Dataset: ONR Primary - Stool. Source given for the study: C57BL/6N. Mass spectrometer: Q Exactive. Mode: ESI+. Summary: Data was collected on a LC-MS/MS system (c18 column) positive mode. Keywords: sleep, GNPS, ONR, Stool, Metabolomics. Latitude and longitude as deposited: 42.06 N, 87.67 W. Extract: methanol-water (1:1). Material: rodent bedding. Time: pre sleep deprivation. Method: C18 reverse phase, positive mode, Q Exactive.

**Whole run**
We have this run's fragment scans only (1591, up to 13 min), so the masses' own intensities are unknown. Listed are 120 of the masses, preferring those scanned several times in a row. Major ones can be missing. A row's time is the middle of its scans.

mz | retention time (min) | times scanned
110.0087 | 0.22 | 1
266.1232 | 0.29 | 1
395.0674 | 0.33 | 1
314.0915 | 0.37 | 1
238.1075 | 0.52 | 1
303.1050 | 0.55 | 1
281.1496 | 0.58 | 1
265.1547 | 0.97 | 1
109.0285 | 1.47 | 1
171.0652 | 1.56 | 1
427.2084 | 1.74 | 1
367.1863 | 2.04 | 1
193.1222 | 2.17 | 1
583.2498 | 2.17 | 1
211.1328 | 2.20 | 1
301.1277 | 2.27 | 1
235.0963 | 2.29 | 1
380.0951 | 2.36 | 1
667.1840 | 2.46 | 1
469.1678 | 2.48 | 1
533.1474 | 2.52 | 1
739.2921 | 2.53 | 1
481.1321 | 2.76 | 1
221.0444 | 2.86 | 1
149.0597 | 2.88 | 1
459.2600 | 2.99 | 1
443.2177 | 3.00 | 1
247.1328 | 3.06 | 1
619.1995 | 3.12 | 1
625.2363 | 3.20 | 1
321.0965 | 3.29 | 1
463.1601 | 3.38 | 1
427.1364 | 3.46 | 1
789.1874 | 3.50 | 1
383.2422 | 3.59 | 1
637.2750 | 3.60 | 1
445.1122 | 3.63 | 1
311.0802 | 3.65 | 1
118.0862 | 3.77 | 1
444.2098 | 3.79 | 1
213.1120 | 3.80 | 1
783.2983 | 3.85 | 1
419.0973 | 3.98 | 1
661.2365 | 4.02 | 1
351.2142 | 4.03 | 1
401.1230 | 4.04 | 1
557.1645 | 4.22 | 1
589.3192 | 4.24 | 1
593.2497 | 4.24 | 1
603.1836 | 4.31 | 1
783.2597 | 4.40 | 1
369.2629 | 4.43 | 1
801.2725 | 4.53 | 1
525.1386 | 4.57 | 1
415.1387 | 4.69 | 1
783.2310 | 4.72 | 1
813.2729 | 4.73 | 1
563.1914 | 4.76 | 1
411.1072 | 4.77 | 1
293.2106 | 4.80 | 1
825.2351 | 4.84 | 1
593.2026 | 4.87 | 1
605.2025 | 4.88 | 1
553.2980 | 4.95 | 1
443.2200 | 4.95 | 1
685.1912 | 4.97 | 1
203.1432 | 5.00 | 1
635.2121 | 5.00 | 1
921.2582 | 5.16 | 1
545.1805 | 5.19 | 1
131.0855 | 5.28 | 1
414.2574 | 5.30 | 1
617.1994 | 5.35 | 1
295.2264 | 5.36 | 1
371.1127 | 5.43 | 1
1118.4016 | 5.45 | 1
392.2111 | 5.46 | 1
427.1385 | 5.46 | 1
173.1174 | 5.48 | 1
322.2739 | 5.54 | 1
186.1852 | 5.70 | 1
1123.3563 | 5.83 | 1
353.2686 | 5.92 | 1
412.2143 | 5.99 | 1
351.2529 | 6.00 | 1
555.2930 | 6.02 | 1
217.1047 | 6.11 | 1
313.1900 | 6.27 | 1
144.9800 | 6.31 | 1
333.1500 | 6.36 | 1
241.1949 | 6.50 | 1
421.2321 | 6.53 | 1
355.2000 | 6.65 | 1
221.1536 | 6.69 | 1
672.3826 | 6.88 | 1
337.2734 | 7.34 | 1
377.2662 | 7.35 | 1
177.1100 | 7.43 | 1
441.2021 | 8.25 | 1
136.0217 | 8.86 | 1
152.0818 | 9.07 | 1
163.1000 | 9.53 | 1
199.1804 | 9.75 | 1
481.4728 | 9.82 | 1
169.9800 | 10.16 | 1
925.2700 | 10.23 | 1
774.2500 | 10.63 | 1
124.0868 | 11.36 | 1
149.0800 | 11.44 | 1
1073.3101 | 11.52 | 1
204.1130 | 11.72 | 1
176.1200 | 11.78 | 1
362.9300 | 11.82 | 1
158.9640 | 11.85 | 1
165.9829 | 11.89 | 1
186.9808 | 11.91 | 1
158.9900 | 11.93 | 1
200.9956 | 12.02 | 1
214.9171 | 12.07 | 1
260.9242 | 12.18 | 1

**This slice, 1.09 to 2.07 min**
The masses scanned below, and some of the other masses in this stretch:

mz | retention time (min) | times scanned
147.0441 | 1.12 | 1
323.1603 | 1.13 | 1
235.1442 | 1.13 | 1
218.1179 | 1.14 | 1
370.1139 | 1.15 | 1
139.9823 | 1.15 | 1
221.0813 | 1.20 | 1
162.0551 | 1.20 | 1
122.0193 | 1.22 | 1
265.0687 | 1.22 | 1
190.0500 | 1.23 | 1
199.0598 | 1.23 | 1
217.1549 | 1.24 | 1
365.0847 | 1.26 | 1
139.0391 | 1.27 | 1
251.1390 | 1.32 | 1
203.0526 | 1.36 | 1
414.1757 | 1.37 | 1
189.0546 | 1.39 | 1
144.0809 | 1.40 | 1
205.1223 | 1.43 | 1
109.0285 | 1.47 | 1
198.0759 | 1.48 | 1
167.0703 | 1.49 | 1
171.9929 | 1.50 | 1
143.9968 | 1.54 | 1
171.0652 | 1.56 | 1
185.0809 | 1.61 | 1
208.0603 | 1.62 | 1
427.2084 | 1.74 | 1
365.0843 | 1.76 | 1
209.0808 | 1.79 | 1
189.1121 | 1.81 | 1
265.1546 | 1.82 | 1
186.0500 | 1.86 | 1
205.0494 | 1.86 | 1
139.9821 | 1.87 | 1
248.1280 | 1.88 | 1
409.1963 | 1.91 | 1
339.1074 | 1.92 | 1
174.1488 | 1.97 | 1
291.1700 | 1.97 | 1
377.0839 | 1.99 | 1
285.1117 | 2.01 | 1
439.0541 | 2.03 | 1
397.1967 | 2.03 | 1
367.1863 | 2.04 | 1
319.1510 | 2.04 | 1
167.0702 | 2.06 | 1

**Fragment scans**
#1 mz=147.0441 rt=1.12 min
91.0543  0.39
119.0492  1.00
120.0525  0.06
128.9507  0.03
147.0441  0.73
Fragments: 119.0492 C8H7O+, 91.0543 C7H7+. Ion formula C9H7O2+; adduct and structure open. May be an in-source fragment. Confidence 1.00.

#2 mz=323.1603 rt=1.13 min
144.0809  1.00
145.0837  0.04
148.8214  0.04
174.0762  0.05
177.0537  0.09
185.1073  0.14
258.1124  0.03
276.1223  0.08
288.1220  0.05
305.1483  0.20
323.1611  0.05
Fragment formulas: 305.1483 C16H21N2O4+, 185.1073 C12H13N2+, 177.0537 C10H9O3+, 144.0809 C10H10N+. C16H23N2O5+; most likely C16H22N2O5 as [M+H]+. No structure assigned. Confidence 0.97.
Chance of each structure for C16H22N2O5 [M+H]+: OCC1OC(O)C(NCCc2c[nH]c3ccccc23)C(O)C1O (in silico): 7% | NCCc1cn(C2OC(CO)C(O)C(O)C2O)c2ccccc12: 6% | OCC1OC(NCCc2c[nH]c3ccccc23)C(O)C(O)C1O (in silico): 3% | not listed: 84%

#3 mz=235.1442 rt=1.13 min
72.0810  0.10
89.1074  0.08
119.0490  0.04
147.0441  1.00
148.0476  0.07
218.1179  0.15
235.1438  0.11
The precursor loses H3N (ammonia) to 218.1179, C9H6O2 (a coumaroyl unit) to 89.1074. Characteristic ions: 147.0441 coumaroyl acylium. Level 3: C13H18N2O2 | [M+H]+ | Coumaroyl putrescin or isomer | C(CN)CCNC(=O)C=Cc1ccc(O)cc1. (Phenylpropanoids and polyketides > Cinnamic acids and derivatives)

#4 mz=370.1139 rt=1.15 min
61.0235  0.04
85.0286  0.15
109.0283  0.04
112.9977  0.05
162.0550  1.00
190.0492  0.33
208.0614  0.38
Peaks explained: 208.0614 C10H10NO4+, 190.0492 C10H8NO3+, 162.0550 C9H8NO2+, 109.0283 C6H5O2+, 85.0286 C4H5O2+. C16H20NO9+; most likely C16H19NO9 as [M+H]+. No structure assigned. Confidence 0.98.
Chance of each structure for C16H19NO9 [M+H]+: 7-hydroxy-2-oxindole-3-acetic acid beta-glucoside, O=C(O)CC1C(=O)Nc2c(OC3OC(CO)C(O)C(O)C3O)cccc21: 15% | not listed: 85%

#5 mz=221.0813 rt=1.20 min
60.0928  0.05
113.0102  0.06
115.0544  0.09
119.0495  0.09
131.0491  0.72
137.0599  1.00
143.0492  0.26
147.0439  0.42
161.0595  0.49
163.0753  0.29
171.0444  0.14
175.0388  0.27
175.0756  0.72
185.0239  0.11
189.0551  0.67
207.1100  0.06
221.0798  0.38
Ion formula C12H13O4+; adduct and structure open. Confidence 1.00.

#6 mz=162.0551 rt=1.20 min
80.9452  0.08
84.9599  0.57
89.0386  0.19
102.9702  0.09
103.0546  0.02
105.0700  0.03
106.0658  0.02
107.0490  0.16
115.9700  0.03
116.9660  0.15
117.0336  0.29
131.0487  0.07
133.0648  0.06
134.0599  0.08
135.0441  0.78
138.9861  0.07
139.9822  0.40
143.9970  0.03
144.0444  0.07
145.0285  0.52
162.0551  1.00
Fragment formulas: 145.0285 C9H5O2+, 135.0441 C8H7O2+, 117.0336 C8H5O+, 89.0386 C7H5+. Ion formula C9H8NO2+; adduct and structure open. Confidence 1.00.

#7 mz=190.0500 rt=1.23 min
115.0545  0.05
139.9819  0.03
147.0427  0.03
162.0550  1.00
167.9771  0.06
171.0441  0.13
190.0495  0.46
Fragments: 162.0550 C9H8NO2+, 115.0545 C9H7+. C10H8NO3+; most likely C10H7NO3 as [M+H]+. No structure assigned. Confidence 0.97.
Chance of each structure for C10H7NO3 [M+H]+: Kynurenic acid, O=C(O)c1cc(=O)c2ccccc2[nH]1: 34% | 8-hydroxy-2-quinolinecarboxylic acid, O=C(O)c1ccc2cccc(O)c2n1: 7% | not listed: 59%

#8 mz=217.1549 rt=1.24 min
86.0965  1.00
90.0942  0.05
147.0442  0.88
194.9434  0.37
Ion formula C10H21N2O3+; adduct and structure open. A better scan would help confirm this. Some main peaks are unassigned, so the spectrum may be mixed.

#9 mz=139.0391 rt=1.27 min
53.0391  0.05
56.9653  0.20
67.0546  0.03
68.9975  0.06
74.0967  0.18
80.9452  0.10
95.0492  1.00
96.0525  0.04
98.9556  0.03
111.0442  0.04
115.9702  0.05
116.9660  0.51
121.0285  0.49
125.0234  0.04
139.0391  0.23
Assigned ions: 121.0285 C7H5O2+, 95.0492 C6H7O+. C7H7O3+; most likely C7H6O3 as [M+H]+. No structure assigned. Confidence 0.99. Likely class: Benzene and substituted derivatives.
Chance of each structure for C7H6O3 [M+H]+: 4-Hydroxybenzoic acid, O=C(O)c1ccc(O)cc1: 27% | 3-oxocyclohexa-1,4-diene-1-carboxylic acid, O=C1C=CCC(C(=O)O)=C1: 20% | not listed: 53%

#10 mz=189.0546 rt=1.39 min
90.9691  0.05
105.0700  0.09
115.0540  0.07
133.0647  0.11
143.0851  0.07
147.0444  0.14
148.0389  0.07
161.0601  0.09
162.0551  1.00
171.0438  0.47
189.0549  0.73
Fragments: 171.0438 C11H7O2+, 161.0601 C10H9O2+, 147.0444 C9H7O2+, 133.0647 C9H9O+, 115.0540 C9H7+, 105.0700 C8H9+. C11H9O3+; most likely C11H8O3 as [M+H]+. No structure assigned.

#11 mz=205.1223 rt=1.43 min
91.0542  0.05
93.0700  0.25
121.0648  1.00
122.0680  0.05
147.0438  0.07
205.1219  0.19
Fragment formulas: 147.0438 C9H7O2+, 121.0648 C8H9O+, 93.0700 C7H9+. Ion formula C13H17O2+; adduct and structure open. Confidence 1.00.

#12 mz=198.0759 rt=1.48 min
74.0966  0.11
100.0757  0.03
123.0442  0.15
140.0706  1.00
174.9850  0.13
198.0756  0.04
C9H12NO4+; most likely C9H11NO4 as [M+H]+. No structure assigned. Confidence 0.97.
Chance of each structure for C9H11NO4 [M+H]+: 2-hydroxy-N-(2-hydroxy-4-methoxyphenyl)acetamide, COc1ccc(NC(=O)CO)c(O)c1: 16% | COc1ccc(O)c(NC(=O)CO)c1 (in silico): 3% | not listed: 81%

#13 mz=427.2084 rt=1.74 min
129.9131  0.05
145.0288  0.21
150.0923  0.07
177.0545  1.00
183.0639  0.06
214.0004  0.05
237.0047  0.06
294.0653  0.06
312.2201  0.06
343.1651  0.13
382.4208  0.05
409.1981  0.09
Fragments: 343.1651 C19H23N2O4+, 177.0545 C10H9O3+, 145.0288 C9H5O2+. C20H31N2O8+; most likely C20H30N2O8 as [M+H]+. No structure assigned. Confidence 0.90. Likely class: Cinnamic acids and derivatives.
Chance of each structure for C20H30N2O8 [M+H]+: COc1cc(C=CC(=O)NCCCCNCC(=O)C(O)C(O)C(O)CO)ccc1O (in silico): 21% | not listed: 79%

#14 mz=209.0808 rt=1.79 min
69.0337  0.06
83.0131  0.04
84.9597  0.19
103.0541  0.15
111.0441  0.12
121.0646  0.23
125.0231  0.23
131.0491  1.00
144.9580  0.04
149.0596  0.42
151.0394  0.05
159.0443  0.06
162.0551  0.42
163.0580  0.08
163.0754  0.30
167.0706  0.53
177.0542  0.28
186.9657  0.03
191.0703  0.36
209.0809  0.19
C11H13O4+; most likely C11H12O4 as [M+H]+. No structure assigned. Confidence 0.80.

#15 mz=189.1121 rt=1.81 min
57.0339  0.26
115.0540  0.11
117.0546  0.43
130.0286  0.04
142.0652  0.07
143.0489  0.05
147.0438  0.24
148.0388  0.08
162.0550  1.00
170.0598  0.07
Best ion formula, uncertain: C9H17O4+. May be an in-source fragment. Some main peaks are unassigned, so the spectrum may be mixed.

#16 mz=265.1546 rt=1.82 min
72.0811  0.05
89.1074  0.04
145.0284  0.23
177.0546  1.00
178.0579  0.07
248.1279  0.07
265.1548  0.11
Assigned ions: 177.0546 C10H9O3+, 145.0284 C9H5O2+. [M+H]+ of Feruloylputrescine (C14H20N2O3); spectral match. COc1cc(C=CC(=O)NCCCCN)ccc1O. Compound class: Cinnamic acids and derivatives.

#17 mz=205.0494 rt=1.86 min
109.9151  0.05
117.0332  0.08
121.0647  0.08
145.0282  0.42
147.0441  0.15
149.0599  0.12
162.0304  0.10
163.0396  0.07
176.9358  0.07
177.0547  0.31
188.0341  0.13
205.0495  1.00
Assigned ions: 177.0547 C10H9O3+, 145.0282 C9H5O2+. Level 3: related to the [M+H-H2O]+ ion of IsoFerulic acid, COc1ccc(C=CC(=O)O)cc1O, with +CO (+27.9949 Da). That gives C11H9O4+. The link is tentative.

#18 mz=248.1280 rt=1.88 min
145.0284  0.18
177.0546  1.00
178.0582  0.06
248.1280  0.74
Elutes with scan 16, and together they fit one molecule, C14H20N2O3, as [M+H]+ there and [M+H-NH3]+ here. That would make the ion C14H18NO3+.

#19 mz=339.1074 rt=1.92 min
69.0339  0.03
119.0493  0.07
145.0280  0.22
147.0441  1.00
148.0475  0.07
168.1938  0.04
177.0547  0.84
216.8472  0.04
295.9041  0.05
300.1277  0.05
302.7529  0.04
Peaks explained: 177.0547 C10H9O3+, 147.0441 C9H7O2+, 145.0280 C9H5O2+, 119.0493 C8H7O+. Ion formula C16H19O8+; adduct and structure open. Confidence 1.00.

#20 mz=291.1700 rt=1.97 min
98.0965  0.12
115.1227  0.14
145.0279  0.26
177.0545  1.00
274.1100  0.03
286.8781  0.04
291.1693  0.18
Fragment formulas: 177.0545 C10H9O3+, 145.0279 C9H5O2+, 115.1227 C6H15N2+, 98.0965 C6H12N+. C16H23N2O3+; most likely C16H22N2O3 as [M+H]+. No structure assigned. Confidence 0.79.
Chance of each structure for C16H22N2O3 [M+H]+: COc1cc(C=CC(=O)NC2CCN(C)CC2)ccc1O (in silico): 16% | not listed: 84%

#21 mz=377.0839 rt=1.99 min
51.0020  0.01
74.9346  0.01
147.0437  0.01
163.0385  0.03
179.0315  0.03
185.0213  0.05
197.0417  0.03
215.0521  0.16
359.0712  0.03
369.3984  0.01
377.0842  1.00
Fragment formulas: 215.0521 C7H12NaO6+, 197.0417 C7H10NaO5+, 185.0213 C9H6NaO3+, 179.0315 C7H8NaO4+, 163.0385 C9H7O3+. Putatively Chlorogenic Acid (C16H18O9, [M+Na]+): O=C(C=Cc1ccc(O)c(O)c1)OC1CC(O)(C(=O)O)CC(O)C1O. (Organic oxygen compounds > Organooxygen compounds)

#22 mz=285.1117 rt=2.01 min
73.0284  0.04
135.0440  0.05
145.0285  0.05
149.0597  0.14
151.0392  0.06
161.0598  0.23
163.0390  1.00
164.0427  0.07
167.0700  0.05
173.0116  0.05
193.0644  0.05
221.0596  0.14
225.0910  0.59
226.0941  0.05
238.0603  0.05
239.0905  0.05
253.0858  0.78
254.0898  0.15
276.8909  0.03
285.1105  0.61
Assigned product ions: 253.0858 C16H13O3+, 163.0390 C9H7O3+. Ion formula C17H17O4+; adduct and structure open. Confidence 1.00.

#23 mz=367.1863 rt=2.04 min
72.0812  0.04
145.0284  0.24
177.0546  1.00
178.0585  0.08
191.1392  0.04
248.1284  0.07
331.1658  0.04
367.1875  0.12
Fragment formulas: 248.1284 C14H18NO3+, 177.0546 C10H9O3+, 145.0284 C9H5O2+. C18H27N2O6+; most likely C18H26N2O6 as [M+H]+. No structure assigned. Confidence 0.95.

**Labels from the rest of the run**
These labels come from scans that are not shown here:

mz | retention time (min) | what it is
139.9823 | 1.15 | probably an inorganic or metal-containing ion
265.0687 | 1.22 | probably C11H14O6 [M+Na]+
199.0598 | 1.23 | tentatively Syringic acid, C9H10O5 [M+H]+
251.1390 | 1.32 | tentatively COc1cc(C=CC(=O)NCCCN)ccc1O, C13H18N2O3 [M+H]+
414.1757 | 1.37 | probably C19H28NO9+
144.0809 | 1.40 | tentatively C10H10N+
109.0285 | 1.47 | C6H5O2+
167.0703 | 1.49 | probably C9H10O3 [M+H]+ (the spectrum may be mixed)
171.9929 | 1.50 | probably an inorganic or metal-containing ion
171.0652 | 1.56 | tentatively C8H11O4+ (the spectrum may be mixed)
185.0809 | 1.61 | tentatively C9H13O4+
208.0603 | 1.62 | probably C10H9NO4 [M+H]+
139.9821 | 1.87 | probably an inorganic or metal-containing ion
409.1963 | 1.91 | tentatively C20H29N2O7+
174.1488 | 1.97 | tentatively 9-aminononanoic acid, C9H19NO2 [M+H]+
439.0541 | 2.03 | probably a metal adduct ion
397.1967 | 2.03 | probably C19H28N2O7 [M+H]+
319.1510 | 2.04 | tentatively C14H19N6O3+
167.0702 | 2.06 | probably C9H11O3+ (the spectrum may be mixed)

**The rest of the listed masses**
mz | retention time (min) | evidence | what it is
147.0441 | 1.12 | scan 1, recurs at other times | C9H7O2+ (perhaps background, or a peak's tail)
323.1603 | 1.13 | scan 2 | probably C16H22N2O5 [M+H]+
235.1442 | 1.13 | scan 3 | tentatively Coumaroyl putrescin or an isomer, C13H18N2O2 [M+H]+
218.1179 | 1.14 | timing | probably [M+H-NH3]+ of the molecule that gives 235.1442 (tentatively Coumaroyl putrescin or an isomer)
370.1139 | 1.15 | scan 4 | probably C16H19NO9 [M+H]+
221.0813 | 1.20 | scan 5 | C12H13O4+
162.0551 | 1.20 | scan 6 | C9H8NO2+
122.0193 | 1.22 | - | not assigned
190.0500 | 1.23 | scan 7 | probably C10H7NO3 [M+H]+
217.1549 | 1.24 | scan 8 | probably C10H21N2O3+ (the spectrum may be mixed)
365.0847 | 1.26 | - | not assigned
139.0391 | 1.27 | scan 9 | probably C7H6O3 [M+H]+
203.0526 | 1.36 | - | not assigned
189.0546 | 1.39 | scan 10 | probably C11H8O3 [M+H]+
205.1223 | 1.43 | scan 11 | C13H17O2+
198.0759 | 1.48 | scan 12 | probably C9H11NO4 [M+H]+
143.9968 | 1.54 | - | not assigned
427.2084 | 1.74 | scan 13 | probably C20H30N2O8 [M+H]+
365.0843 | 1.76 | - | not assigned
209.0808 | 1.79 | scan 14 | probably C11H12O4 [M+H]+
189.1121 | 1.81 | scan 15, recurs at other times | tentatively C9H17O4+ (the spectrum may be mixed) (perhaps background, or a peak's tail)
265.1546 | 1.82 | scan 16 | putatively Feruloylputrescine, C14H20N2O3 [M+H]+
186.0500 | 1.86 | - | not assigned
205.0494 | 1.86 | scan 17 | C11H9O4+
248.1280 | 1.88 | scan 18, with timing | probably [M+H-NH3]+ of the molecule that gives 265.1546 (putatively Feruloylputrescine)
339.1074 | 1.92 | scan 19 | C16H19O8+
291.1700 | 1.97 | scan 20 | probably C16H22N2O3 [M+H]+
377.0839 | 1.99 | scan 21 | putatively Chlorogenic Acid, C16H18O9 [M+Na]+
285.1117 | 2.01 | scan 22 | C17H17O4+
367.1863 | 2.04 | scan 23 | probably C18H26N2O6 [M+H]+

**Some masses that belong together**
- At 1.13 min, 2 masses probably come from one molecule, tentatively Coumaroyl putrescin or an isomer (C13H18N2O2): 235.1442 [M+H]+ and 218.1179 [M+H-NH3]+.
- At 1.82 min, 2 masses probably come from one molecule, putatively Feruloylputrescine (C14H20N2O3): 265.1546 [M+H]+ and 248.1280 [M+H-NH3]+.